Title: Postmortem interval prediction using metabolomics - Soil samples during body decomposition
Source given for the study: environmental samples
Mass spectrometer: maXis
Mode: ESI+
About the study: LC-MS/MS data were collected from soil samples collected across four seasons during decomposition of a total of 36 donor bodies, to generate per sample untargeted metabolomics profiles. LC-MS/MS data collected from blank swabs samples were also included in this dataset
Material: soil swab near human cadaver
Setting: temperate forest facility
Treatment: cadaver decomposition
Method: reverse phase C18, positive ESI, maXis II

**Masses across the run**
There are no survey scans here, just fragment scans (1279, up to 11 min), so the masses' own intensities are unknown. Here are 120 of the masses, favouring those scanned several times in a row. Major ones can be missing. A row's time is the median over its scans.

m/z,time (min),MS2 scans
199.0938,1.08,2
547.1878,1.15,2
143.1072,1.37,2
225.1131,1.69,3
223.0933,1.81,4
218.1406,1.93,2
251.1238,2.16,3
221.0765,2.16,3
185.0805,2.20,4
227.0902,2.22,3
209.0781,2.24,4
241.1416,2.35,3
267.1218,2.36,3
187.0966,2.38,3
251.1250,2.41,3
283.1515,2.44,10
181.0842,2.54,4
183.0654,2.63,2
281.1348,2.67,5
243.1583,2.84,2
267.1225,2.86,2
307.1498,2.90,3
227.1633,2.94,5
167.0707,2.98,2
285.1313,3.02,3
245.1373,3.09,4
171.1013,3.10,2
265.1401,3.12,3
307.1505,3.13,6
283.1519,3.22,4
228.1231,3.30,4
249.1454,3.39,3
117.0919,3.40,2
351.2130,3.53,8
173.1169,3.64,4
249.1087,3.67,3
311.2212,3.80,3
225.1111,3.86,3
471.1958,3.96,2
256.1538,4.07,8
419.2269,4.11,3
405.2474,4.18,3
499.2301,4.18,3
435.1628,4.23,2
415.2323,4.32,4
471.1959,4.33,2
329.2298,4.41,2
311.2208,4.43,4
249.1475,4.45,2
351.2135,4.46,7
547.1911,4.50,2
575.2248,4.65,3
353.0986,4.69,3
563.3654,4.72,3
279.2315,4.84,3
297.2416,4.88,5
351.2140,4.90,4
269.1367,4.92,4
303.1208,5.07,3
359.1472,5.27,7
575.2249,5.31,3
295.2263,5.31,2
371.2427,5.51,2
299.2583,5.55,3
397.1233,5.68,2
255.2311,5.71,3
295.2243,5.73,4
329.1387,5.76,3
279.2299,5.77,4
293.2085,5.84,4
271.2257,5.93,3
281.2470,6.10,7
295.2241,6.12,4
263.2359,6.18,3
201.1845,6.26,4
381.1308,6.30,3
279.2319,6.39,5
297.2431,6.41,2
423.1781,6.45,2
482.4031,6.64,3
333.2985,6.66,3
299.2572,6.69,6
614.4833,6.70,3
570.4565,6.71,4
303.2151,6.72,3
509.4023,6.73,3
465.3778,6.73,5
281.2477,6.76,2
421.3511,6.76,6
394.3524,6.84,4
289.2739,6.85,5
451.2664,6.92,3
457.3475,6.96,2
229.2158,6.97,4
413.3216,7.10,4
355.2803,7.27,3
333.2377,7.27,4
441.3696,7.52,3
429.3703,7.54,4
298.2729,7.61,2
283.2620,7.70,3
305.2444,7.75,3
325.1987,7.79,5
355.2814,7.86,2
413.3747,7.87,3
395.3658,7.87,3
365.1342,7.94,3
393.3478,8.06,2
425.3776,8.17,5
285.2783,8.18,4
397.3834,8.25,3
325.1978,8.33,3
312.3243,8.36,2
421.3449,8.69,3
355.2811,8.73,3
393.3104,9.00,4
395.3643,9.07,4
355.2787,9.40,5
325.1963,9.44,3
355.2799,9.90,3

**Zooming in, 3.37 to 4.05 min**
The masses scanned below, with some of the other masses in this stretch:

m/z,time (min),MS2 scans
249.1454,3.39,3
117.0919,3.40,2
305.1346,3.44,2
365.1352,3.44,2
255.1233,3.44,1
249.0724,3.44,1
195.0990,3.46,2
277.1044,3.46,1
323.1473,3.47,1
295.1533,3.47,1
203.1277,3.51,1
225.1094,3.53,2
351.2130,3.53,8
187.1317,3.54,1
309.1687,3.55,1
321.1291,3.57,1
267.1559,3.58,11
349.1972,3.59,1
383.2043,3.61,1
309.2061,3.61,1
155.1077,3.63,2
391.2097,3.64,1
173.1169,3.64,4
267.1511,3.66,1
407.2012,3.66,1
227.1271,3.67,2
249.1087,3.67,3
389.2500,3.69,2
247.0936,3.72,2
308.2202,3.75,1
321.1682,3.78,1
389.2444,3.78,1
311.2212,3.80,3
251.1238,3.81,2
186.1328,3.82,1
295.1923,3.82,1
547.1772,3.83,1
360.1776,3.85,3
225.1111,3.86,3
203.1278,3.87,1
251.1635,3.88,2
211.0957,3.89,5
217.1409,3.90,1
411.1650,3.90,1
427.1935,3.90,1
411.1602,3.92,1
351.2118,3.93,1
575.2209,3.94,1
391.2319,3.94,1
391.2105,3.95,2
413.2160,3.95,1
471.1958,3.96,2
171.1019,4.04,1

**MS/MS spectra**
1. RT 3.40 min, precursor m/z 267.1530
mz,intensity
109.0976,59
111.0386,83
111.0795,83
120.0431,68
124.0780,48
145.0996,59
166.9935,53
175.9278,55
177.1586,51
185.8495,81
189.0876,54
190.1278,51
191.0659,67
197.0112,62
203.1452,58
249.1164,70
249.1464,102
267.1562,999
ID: Tentative formulas, best first: C10H23N2O6+ 0.19. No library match.

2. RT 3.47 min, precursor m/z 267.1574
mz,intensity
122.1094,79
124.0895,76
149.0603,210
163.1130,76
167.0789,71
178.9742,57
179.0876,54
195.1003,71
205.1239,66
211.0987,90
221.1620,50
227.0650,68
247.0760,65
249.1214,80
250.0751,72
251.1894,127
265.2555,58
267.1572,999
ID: Best ion formula, uncertain: C15H23O4+. This scan alone may not settle the call.

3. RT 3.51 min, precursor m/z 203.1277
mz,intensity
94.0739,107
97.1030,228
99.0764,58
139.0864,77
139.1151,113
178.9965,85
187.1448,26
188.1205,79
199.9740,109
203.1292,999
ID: The ion is C10H19O4+. This scan alone may not settle the call.

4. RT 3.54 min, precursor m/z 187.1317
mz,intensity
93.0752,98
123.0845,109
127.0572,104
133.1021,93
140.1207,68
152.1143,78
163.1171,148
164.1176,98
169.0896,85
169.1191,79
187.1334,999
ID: Best ion formula, uncertain: C10H19O3+.

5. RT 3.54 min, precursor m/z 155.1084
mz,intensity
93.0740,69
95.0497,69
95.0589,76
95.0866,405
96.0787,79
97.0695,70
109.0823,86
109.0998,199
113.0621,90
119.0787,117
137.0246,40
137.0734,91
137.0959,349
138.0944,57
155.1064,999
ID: Mass differences fit C3H6 to 113.0621, C2H4O2 to 95.0866. Fragments with one fitting formula: 95.0866 C7H11+. No formula scored well. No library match.

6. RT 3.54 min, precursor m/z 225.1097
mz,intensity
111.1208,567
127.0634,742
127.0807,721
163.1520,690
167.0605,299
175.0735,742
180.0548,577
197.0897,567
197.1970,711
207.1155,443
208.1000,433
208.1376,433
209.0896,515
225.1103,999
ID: Best ion formula, uncertain: C12H17O4+. This scan alone may not settle the call. Some main peaks are unassigned, so the spectrum may be mixed.

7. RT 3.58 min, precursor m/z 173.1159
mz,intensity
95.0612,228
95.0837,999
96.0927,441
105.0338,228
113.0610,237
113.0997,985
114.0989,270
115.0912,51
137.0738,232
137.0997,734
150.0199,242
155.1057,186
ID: Mass differences fit H2O to 155.1057. No formula scored well. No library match.

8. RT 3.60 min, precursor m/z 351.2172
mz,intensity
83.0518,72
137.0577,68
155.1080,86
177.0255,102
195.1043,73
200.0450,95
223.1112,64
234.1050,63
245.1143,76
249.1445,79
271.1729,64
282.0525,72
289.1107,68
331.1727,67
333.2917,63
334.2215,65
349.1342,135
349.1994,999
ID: Best ion formula, uncertain: C18H32NaO5+. This scan alone may not settle the call.

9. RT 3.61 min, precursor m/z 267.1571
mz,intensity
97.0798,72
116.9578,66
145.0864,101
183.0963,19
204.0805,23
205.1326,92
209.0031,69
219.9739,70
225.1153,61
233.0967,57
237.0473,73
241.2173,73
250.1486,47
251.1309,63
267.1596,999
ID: Best ion formula, uncertain: C15H23O4+. This scan alone may not settle the call.

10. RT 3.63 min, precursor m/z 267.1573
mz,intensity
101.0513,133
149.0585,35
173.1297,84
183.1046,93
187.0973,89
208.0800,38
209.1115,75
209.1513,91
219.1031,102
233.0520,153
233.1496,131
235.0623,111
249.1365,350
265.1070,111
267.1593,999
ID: Best ion formula, uncertain: C15H23O4+. This scan alone may not settle the call.

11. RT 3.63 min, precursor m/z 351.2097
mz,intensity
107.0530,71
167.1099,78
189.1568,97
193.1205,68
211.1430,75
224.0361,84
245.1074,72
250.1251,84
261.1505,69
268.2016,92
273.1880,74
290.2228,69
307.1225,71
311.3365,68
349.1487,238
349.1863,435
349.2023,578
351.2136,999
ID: Best ion formula, uncertain: C18H32NaO5+. This scan alone may not settle the call.

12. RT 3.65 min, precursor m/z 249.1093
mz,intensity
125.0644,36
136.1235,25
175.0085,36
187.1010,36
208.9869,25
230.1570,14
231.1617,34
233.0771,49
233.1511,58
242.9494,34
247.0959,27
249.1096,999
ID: Best ion formula, uncertain: C12H18NaO4+. Another ion of the same compound would help confirm this.

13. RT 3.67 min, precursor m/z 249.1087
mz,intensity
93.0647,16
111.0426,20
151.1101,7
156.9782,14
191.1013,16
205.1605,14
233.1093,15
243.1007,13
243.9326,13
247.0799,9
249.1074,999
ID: Best ion formula, uncertain: C12H18NaO4+. Another ion of the same compound would help confirm this.

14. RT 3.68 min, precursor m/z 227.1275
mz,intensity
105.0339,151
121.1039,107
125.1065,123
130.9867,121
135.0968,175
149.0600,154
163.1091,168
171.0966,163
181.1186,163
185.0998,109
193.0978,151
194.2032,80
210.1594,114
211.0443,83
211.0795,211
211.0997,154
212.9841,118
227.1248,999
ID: The ion is C12H19O4+. This scan alone may not settle the call. Some main peaks are unassigned, so the spectrum may be mixed.

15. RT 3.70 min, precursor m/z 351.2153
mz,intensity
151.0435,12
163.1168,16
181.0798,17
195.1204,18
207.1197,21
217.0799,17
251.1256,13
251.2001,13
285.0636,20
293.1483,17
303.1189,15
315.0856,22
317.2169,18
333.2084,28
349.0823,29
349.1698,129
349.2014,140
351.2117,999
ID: Best ion formula, uncertain: C18H32NaO5+. This scan alone may not settle the call.

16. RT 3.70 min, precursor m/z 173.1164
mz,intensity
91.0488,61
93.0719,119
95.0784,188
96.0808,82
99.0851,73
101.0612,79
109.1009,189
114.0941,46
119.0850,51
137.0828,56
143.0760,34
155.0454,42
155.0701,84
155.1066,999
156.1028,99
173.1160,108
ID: C9H17O3+; most likely C9H16O3 as [M+H]+. No structure assigned. This scan alone may not settle the call.
Ranked candidates for C9H16O3 [M+H]+:
- 4-oxononanoic acid, CCCCCC(=O)CCC(=O)O (18%)
- 6-(2-hydroxybutyl)oxan-2-one, CCC(O)CC1CCCC(=O)O1 (5%)
- something else (77%)
Annotated peaks:
- m/z 173.1160 precursor
- m/z 155.1066 C9H15O2+ loss of H2O
- m/z 119.0850 C9H11+ loss of 3 H2O
- m/z 109.1009 C8H13+ loss of CH2O2 + H2O
- m/z 101.0612 C5H9O2+ loss of C4H8O

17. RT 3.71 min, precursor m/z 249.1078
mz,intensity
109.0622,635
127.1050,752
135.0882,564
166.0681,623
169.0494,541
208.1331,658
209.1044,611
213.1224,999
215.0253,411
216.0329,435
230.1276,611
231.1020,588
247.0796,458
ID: Best ion formula, uncertain: C12H18NaO4+. Another ion of the same compound would help confirm this.

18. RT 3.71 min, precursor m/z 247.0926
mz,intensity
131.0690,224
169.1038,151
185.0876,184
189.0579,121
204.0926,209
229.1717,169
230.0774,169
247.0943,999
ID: Best ion formula, uncertain: C12H16NaO4+. Another ion of the same compound would help confirm this.

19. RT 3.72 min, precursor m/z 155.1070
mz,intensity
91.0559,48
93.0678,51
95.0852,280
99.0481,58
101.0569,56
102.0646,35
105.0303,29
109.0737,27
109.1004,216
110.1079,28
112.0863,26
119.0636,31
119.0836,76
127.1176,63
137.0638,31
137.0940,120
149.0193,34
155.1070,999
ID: C9H15O2+; most likely C9H14O2 as [M+H]+. No structure assigned. This scan alone may not settle the call.
Annotated peaks:
- m/z 155.1070 precursor
- m/z 119.0836 C9H11+ loss of 2 H2O
- m/z 109.1004 C8H13+ loss of CH2O2
- m/z 95.0852 C7H11+ loss of C2H4O2
- m/z 91.0559 C7H7+

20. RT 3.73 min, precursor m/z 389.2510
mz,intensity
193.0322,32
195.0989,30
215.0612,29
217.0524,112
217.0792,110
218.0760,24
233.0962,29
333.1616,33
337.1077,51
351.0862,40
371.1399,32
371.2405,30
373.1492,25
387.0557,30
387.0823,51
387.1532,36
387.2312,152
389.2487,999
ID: Mass differences fit H2O to 371.2405. No formula scored well. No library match.

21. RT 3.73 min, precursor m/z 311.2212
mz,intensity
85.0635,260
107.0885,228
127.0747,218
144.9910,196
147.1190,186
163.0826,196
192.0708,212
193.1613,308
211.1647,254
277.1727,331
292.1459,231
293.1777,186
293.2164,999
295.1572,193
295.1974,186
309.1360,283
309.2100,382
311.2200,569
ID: Best ion formula, uncertain: C18H31O4+. This scan alone may not settle the call. Some main peaks are unassigned, so the spectrum may be mixed.

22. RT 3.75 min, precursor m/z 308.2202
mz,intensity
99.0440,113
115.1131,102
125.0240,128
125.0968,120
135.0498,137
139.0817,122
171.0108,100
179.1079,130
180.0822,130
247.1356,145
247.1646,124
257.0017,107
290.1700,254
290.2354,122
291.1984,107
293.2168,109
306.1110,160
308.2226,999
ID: Best ion formula, uncertain: C18H30NO3+. This scan alone may not settle the call.

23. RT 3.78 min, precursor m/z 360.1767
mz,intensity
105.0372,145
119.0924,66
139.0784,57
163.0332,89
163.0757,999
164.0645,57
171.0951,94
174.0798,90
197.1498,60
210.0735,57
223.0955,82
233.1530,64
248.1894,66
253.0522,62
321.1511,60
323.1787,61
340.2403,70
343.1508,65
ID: Best ion formula, uncertain: C20H26NO5+. This scan alone may not settle the call.
Annotated peaks:
- m/z 343.1508 C20H23O5+ loss of NH3
- m/z 233.1530 C15H21O2+ loss of C5H5NO3
- m/z 223.0955 C12H15O4+ loss of C8H11NO
- m/z 163.0757 C10H11O2+ loss of C10H15NO3

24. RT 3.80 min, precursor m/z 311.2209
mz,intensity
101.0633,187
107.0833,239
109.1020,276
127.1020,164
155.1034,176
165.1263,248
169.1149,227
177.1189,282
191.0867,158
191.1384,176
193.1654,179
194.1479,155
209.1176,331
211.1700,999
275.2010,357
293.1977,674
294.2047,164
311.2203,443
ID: Best ion formula, uncertain: C18H31O4+. Some main peaks are unassigned, so the spectrum may be mixed.

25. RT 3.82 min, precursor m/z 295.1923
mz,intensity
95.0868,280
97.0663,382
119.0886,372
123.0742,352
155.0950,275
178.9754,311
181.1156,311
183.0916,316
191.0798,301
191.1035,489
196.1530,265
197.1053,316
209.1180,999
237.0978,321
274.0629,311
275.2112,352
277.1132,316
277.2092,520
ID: Best ion formula, uncertain: C17H27O4+. This scan alone may not settle the call. Some main peaks are unassigned, so the spectrum may be mixed.

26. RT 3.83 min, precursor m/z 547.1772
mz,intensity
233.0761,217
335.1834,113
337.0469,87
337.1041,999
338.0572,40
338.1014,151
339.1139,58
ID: Tentative formulas, best first: C22H31N2O14+ 0.09. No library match.

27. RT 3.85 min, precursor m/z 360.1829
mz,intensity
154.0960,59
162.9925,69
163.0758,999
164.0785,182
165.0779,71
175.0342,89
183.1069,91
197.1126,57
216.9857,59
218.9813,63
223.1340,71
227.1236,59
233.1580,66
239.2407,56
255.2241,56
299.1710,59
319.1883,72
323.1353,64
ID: [M+NH4]+ of C20H22O5; a weak lead is Di(propylene glycol) dibenzoate, CC(COCC(C)OC(=O)c1ccccc1)OC(=O)c1ccccc1 or something close to it. This scan alone may not settle the call.
Ranked candidates for C20H22O5 [M+NH4]+:
- Di(propylene glycol) dibenzoate, CC(COCC(C)OC(=O)c1ccccc1)OC(=O)c1ccccc1 (26%)
- 2-(2-benzoyloxypropoxy)propyl benzoate, CC(COC(=O)c1ccccc1)OCC(C)OC(=O)c1ccccc1 (9%)
- 2-(1-benzoyloxypropan-2-yloxy)propyl benzoate, CC(COC(=O)c1ccccc1)OC(C)COC(=O)c1ccccc1 (8%)
- 3-(3-benzoyloxypropoxy)propyl benzoate, O=C(OCCCOCCCOC(=O)c1ccccc1)c1ccccc1 (6%)
- something else (51%)
Annotated peaks:
- m/z 223.1340 C13H19O3+ loss of C7H7NO2
- m/z 163.0758 C10H11O2+ loss of C10H15NO3

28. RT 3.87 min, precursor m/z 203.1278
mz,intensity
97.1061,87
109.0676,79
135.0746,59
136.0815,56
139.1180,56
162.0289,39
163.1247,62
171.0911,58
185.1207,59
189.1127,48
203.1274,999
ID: The ion is C10H19O4+. This scan alone may not settle the call.

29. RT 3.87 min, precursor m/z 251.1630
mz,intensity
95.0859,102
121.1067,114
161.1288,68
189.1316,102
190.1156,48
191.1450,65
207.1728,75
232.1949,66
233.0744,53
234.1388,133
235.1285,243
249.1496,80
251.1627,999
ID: Best ion formula, uncertain: C15H23O3+. Another ion of the same compound would help confirm this.

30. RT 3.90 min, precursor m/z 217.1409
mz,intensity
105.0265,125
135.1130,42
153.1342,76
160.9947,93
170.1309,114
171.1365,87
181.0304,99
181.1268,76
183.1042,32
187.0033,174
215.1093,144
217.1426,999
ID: Best ion formula, uncertain: C11H21O4+. This scan alone may not settle the call.

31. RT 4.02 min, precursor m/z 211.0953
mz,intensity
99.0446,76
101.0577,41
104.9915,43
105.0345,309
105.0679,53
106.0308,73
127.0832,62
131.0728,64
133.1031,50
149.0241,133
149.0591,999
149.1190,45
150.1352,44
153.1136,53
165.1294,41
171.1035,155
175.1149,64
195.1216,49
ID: Tentatively 2-(2-Hydroxyethoxy)ethyl benzoate, O=C(OCCOCCO)c1ccccc1 (C11H14O4, [M+H]+).
Ranked candidates for C11H14O4 [M+H]+:
- 2-(2-Hydroxyethoxy)ethyl benzoate, O=C(OCCOCCO)c1ccccc1 (60%)
- 2-(methoxymethoxy)ethyl benzoate, COCOCCOC(=O)c1ccccc1 (5%)
- something else (35%)
Annotated peaks:
- m/z 149.0591 C9H9O2+ loss of C2H6O2
- m/z 149.0241 C8H5O3+
- m/z 105.0345 C7H5O+ loss of C4H10O3
- m/z 99.0446 C5H7O2+ loss of C6H8O2

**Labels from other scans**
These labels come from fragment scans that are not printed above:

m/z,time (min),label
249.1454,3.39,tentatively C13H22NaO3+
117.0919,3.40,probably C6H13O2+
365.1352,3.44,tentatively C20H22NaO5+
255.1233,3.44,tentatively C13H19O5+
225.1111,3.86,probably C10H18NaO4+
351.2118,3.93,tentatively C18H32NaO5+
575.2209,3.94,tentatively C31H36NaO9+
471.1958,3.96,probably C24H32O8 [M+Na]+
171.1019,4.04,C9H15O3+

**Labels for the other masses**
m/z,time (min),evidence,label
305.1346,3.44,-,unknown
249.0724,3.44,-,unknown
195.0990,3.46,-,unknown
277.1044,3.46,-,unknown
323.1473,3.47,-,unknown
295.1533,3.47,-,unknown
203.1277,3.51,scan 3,probably C10H19O4+
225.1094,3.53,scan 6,tentatively C12H17O4+ (the spectrum may be mixed)
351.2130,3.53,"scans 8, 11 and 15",tentatively C18H32NaO5+
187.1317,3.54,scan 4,tentatively C10H19O3+
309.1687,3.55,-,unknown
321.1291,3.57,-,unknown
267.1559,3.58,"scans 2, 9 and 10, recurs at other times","tentatively C15H23O4+ (perhaps background, or a peak's tail)"
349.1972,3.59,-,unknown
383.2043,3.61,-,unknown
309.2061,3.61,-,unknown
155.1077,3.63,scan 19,probably C9H14O2 [M+H]+
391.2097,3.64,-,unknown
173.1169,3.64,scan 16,probably C9H16O3 [M+H]+
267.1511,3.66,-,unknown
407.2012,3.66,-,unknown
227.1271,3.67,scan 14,probably C12H19O4+ (the spectrum may be mixed)
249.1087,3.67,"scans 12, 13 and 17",tentatively C12H18NaO4+
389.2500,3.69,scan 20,unknown
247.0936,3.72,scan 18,tentatively C12H16NaO4+
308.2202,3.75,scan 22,tentatively C18H30NO3+
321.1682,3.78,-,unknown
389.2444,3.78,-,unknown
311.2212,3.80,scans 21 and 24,tentatively C18H31O4+ (the spectrum may be mixed)
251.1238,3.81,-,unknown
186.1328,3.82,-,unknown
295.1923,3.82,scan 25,tentatively C17H27O4+ (the spectrum may be mixed)
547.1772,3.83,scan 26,unknown
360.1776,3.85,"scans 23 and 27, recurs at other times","tentatively Di(propylene glycol) dibenzoate or an isomer, C20H22O5 [M+NH4]+, usually a lab contaminant (perhaps background, or a peak's tail)"
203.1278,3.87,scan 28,probably C10H19O4+
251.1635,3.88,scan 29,tentatively C15H23O3+
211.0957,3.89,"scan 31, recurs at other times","tentatively 2-(2-Hydroxyethoxy)ethyl benzoate, C11H14O4 [M+H]+, usually a lab contaminant (perhaps background, or a peak's tail)"
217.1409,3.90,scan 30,tentatively C11H21O4+
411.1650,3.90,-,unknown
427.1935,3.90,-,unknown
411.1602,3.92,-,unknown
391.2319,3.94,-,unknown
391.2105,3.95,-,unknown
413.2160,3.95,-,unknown